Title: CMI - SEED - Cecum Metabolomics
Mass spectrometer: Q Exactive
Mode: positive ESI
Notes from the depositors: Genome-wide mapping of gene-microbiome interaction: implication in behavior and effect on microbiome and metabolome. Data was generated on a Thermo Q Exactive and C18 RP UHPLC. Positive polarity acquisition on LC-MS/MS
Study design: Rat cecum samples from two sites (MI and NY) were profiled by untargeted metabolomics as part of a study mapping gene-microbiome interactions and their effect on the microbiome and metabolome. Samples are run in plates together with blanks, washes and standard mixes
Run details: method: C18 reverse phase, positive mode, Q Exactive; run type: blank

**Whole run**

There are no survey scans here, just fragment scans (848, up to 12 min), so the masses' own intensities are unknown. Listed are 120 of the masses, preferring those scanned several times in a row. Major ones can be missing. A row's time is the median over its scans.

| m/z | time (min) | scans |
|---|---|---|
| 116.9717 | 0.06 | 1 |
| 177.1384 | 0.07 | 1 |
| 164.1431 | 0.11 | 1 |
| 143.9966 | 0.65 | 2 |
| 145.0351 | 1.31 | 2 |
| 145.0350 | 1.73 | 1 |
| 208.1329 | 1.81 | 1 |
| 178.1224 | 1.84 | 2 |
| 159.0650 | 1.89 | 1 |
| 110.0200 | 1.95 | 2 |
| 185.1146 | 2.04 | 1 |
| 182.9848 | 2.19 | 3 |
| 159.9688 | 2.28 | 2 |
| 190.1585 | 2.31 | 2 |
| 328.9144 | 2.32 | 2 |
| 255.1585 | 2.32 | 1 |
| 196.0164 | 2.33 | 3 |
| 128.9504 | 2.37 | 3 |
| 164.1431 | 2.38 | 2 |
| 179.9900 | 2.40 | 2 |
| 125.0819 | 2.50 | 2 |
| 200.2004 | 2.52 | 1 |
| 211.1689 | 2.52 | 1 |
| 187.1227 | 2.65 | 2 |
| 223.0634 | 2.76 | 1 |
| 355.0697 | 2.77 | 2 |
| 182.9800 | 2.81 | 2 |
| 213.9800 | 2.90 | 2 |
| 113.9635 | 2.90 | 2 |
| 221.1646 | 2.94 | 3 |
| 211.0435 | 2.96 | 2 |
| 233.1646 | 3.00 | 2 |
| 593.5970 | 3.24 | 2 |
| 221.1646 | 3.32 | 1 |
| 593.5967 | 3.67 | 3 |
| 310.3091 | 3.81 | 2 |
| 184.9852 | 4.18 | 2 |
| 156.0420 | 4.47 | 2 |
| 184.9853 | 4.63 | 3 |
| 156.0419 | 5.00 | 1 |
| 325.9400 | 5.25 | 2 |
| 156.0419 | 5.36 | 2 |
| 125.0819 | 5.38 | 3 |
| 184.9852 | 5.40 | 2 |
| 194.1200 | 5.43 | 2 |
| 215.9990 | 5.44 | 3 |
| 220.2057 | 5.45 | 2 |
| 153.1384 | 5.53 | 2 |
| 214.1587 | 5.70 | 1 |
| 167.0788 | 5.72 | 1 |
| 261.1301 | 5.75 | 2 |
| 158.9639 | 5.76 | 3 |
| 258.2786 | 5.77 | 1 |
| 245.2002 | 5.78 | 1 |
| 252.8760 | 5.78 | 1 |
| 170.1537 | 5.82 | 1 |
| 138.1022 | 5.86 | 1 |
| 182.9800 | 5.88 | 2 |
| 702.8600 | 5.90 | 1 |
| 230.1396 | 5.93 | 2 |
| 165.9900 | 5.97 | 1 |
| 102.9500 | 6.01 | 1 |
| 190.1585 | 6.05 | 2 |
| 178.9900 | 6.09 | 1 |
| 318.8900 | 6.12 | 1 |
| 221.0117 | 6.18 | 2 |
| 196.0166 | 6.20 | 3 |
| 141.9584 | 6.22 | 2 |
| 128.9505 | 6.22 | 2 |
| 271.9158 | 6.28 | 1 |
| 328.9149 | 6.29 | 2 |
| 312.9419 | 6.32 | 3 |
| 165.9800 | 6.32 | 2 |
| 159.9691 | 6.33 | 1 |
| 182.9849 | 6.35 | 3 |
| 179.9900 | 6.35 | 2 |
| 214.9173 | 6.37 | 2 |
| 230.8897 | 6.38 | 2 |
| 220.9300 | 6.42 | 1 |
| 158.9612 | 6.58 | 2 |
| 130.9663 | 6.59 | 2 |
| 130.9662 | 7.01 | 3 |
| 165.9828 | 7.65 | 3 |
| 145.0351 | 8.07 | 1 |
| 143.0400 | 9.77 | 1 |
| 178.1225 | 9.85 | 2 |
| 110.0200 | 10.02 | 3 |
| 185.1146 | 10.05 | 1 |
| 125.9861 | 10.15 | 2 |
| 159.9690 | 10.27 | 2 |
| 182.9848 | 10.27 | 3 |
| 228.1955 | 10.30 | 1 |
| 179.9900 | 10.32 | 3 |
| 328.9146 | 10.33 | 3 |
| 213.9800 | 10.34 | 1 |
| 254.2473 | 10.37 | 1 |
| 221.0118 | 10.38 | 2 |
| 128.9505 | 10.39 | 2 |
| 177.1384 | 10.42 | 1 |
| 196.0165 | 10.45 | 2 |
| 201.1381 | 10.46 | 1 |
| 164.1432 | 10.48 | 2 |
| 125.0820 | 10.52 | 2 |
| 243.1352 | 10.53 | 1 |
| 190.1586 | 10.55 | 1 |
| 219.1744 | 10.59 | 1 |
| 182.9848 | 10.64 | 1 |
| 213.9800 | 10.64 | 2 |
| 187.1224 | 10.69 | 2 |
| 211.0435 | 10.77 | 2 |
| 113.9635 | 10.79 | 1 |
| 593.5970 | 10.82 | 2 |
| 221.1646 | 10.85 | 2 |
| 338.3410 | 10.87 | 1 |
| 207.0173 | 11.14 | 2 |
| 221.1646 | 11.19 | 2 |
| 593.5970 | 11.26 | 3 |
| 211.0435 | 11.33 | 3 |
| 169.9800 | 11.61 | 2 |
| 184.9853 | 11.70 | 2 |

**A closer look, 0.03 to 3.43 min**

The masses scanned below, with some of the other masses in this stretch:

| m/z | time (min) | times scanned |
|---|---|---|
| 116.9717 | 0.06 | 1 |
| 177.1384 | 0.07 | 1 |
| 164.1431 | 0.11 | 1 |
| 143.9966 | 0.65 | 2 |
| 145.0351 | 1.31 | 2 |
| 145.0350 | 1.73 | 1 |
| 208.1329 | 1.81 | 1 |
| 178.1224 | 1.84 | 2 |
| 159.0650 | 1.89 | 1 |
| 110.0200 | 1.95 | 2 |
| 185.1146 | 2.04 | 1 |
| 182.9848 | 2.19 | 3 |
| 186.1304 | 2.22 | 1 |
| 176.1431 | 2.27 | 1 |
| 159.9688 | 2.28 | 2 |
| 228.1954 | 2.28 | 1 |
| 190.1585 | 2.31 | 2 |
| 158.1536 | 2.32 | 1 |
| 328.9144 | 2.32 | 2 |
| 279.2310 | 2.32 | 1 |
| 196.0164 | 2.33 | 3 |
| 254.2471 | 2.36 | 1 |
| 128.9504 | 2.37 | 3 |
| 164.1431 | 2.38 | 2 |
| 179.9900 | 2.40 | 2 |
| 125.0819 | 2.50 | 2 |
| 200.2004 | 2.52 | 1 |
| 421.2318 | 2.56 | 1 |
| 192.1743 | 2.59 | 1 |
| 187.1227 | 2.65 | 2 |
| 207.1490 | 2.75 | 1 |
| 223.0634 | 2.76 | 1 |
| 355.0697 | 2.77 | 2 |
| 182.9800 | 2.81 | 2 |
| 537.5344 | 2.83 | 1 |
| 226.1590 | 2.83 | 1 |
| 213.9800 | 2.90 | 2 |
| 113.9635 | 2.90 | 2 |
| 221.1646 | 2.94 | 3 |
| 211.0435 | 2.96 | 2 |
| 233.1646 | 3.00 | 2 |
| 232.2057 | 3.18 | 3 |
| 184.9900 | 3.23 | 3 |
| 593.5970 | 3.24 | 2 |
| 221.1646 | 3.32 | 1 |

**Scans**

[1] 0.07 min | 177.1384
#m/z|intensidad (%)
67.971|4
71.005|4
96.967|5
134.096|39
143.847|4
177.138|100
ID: Ion C11H17N2+, likely [M+H]+ of C11H16N2; structure open. Estimated probability 0.92.
Assigned peaks:
  m/z 177.138 C11H17N2+ (precursor)
  m/z 134.096 C9H12N+ loss of C2H5N
Structure candidates for C11H16N2 [M+H]+, most likely first:
  1-(3-Methylphenyl)piperazine, Cc1cccc(N2CCNCC2)c1 18%
  Ortho-Methylphenylpiperazine, Cc1ccccc1N1CCNCC1 4%
  not listed 78%

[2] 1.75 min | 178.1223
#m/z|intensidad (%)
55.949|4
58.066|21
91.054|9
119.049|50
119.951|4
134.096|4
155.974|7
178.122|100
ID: Ion formula C11H16NO+; adduct and structure open. Estimated probability 1.00.
Assigned peaks:
  m/z 178.122 C11H16NO+ (precursor)
  m/z 134.096 C9H12N+ loss of C2H4O
  m/z 119.049 C8H7O+ loss of C3H9N
  m/z 91.054 C7H7+ loss of C4H9NO
  m/z 58.066 C3H8N+
Structure candidates for C11H16NO [M]+, most likely first:
  (3-formylphenyl)methyl-trimethylazanium, C[N+](C)(C)Cc1cccc(C=O)c1 17%
  (2-formylphenyl)methyl-trimethylazanium, C[N+](C)(C)Cc1ccccc1C=O 17%
  trimethyl(phenacyl)azanium, C[N+](C)(C)CC(=O)c1ccccc1 16%
  (4-formylphenyl)methyl-trimethylazanium, C[N+](C)(C)Cc1ccc(C=O)cc1 4%
  not listed 46%

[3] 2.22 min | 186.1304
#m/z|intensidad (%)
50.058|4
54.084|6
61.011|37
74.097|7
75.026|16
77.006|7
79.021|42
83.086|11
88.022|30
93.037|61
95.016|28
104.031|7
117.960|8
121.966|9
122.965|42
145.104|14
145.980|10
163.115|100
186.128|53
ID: Formula: undetermined. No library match.

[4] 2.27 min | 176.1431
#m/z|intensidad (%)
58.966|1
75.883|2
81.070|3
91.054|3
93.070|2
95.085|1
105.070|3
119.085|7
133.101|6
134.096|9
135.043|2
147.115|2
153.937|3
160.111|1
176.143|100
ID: Ion formula C12H18N+; adduct and structure open. Estimated probability 1.00.
Assigned peaks:
  m/z 176.143 C12H18N+ (precursor)
  m/z 134.096 C9H12N+ loss of C3H6
  m/z 133.101 C10H13+ loss of C2H5N
  m/z 119.085 C9H11+ loss of C3H7N
  m/z 105.070 C8H9+ loss of C4H9N
  m/z 95.085 C7H11+ loss of C5H7N
  m/z 93.070 C7H9+ loss of C5H9N
  m/z 91.054 C7H7+ loss of C5H11N
  m/z 81.070 C6H9+ loss of C6H9N

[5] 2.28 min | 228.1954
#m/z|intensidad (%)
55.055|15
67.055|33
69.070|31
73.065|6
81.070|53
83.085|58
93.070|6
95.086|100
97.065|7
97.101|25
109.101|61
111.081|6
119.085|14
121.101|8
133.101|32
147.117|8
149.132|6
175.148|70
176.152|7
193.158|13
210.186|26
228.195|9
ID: Ion formula C13H26NO2+; adduct and structure open. Estimated probability 1.00.
Assigned peaks:
  m/z 228.195 C13H26NO2+ (precursor)
  m/z 210.186 C13H24NO+ loss of H2O
  m/z 193.158 C13H21O+ loss of H2O + NH3
  m/z 175.148 C13H19+ loss of 2 H2O + NH3
  m/z 149.132 C11H17+
  m/z 147.117 C11H15+
  m/z 133.101 C10H13+
  m/z 121.101 C9H13+
  m/z 119.085 C9H11+
  m/z 111.081 C7H11O+
  m/z 109.101 C8H13+
  m/z 97.101 C7H13+
  m/z 97.065 C6H9O+
  m/z 95.086 C7H11+
  m/z 93.070 C7H9+
  m/z 83.085 C6H11+
  m/z 81.070 C6H9+
  m/z 73.065 C4H9O+
  m/z 69.070 C5H9+
  m/z 67.055 C5H7+
  m/z 55.055 C4H7+

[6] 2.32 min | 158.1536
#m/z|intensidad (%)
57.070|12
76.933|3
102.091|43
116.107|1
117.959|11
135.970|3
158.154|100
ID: Ion C9H20NO+, likely [M+H]+ of C9H19NO; structure open. Estimated probability 0.91.
Assigned peaks:
  m/z 158.154 C9H20NO+ (precursor)
  m/z 102.091 C5H12NO+ loss of C4H8
  m/z 57.070 C4H9+

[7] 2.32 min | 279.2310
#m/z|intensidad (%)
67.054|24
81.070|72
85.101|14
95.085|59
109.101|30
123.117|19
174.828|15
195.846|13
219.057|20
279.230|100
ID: Ion formula C18H31O2+; adduct and structure open. Estimated probability 1.00.
Assigned peaks:
  m/z 279.230 C18H31O2+ (precursor)
  m/z 123.117 C9H15+
  m/z 109.101 C8H13+
  m/z 95.085 C7H11+
  m/z 85.101 C6H13+
  m/z 81.070 C6H9+
  m/z 67.054 C5H7+

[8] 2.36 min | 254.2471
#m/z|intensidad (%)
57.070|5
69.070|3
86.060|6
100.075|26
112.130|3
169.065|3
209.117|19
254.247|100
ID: Ion formula C16H32NO+; adduct and structure open. Estimated probability 0.99.
Assigned peaks:
  m/z 254.247 C16H32NO+ (precursor)
  m/z 100.075 C5H10NO+
  m/z 86.060 C4H8NO+
  m/z 69.070 C5H9+
  m/z 57.070 C4H9+

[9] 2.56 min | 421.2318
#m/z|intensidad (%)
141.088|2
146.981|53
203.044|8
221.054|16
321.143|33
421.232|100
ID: Ion C18H39NaO7P+, likely [M+Na]+ of C18H39O7P; structure open. Estimated probability 1.00.
Assigned peaks:
  m/z 421.232 C18H39NaO7P+ (precursor)
  m/z 321.143 C12H27NaO6P+
  m/z 221.054 C6H15NaO5P+
  m/z 203.044 C6H13NaO4P+
  m/z 146.981 C2H5NaO4P+

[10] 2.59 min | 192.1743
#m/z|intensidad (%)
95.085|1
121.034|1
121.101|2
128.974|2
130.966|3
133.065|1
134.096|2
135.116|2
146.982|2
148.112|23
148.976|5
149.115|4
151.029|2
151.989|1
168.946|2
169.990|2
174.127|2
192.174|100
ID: Ion formula C13H22N+; adduct and structure open. Estimated probability 0.92.
Assigned peaks:
  m/z 192.174 C13H22N+ (precursor)
  m/z 148.112 C10H14N+ loss of C3H8
  m/z 134.096 C9H12N+ loss of C4H10
  m/z 121.101 C9H13+ loss of C4H9N
  m/z 95.085 C7H11+ loss of C6H11N

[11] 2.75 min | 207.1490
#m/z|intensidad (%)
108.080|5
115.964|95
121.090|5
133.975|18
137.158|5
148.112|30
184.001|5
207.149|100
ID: Formula: undetermined. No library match.

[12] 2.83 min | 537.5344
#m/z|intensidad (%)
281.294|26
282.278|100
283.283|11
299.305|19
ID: Ion C34H69N2O2+, likely [M+H]+ of C34H68N2O2; structure open. Estimated probability 1.00.
Assigned peaks:
  m/z 299.305 C18H39N2O+
  m/z 282.278 C18H36NO+
  m/z 281.294 C18H37N2+
Structure candidates for C34H68N2O2 [M+H]+, most likely first:
  N-[2-(hexadecanoylamino)ethyl]hexadecanamide, CCCCCCCCCCCCCCCC(=O)NCCNC(=O)CCCCCCCCCCCCCCC 58%
  not listed 42%

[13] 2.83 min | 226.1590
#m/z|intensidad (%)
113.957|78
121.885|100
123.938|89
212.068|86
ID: Best ion formula, uncertain: C16H20N+. This scan alone may not settle the call. Some main peaks are unassigned, so the spectrum may be mixed.

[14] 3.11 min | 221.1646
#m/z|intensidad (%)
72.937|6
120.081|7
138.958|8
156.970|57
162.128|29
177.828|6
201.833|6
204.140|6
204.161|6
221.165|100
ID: Best ion formula, uncertain: C13H21N2O+. The call may need more than this one scan.

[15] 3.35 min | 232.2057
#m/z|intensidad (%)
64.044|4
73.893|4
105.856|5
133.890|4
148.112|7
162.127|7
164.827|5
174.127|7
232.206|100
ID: Ion formula C16H26N+; adduct and structure open. Estimated probability 0.96.
Assigned peaks:
  m/z 232.206 C16H26N+ (precursor)
  m/z 174.127 C12H16N+ loss of C4H10
  m/z 162.127 C11H16N+ loss of C5H10
  m/z 148.112 C10H14N+ loss of C6H12
Structure candidates for C16H25N [M+H]+, most likely first:
  N-[2,6-di(propan-2-yl)phenyl]-2-methylpropan-1-imine, CC(C)C=Nc1c(C(C)C)cccc1C(C)C 12%
  not listed 88%

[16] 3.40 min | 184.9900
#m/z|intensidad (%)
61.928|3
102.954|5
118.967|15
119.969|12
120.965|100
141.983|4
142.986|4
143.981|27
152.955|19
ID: Reads as inorganic or metal-containing ion. Estimated probability 0.80.

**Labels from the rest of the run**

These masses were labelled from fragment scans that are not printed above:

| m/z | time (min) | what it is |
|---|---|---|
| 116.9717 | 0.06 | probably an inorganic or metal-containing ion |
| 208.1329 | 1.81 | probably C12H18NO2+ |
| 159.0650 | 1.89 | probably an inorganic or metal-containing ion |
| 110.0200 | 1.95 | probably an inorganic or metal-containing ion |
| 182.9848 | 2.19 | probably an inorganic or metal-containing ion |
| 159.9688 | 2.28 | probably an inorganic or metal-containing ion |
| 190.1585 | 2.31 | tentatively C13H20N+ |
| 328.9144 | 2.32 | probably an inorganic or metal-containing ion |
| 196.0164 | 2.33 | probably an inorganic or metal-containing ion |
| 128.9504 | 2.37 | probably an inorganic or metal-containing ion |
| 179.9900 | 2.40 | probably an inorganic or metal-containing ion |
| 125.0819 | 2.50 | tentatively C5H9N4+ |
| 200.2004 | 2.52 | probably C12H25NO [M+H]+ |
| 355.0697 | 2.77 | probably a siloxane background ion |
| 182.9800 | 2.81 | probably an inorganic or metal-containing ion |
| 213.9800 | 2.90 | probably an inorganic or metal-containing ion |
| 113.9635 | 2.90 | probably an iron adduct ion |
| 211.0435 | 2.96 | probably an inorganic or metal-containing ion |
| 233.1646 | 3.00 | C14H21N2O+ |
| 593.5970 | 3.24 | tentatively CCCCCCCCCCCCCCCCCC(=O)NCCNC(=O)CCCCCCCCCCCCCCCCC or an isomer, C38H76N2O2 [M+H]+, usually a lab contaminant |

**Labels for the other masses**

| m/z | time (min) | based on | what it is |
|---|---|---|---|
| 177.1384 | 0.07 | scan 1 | probably C11H16N2 [M+H]+ |
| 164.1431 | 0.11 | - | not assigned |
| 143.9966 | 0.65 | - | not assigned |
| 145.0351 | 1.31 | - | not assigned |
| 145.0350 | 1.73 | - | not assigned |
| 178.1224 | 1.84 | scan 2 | C11H16NO+ |
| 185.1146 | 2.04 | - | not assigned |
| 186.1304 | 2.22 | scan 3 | not assigned |
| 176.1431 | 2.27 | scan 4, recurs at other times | C12H18N+ (perhaps background, or a peak's tail) |
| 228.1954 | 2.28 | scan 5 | C13H26NO2+ |
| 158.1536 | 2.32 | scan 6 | probably C9H19NO [M+H]+ |
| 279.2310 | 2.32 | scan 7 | C18H31O2+ |
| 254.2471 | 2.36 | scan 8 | C16H32NO+ |
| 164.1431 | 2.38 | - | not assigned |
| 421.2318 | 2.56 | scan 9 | probably C18H39O7P [M+Na]+ |
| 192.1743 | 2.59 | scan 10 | C13H22N+ |
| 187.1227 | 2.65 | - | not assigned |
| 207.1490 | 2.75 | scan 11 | not assigned |
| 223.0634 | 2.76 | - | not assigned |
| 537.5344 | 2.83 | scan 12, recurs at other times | probably C34H68N2O2 [M+H]+ (perhaps background, or a peak's tail) |
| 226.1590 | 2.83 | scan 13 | tentatively C16H20N+ (the spectrum may be mixed) |
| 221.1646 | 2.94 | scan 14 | tentatively C13H21N2O+ |
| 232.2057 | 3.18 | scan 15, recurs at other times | C16H26N+ (perhaps background, or a peak's tail) |
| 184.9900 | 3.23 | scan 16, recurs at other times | probably an inorganic or metal-containing ion (perhaps background, or a peak's tail) |
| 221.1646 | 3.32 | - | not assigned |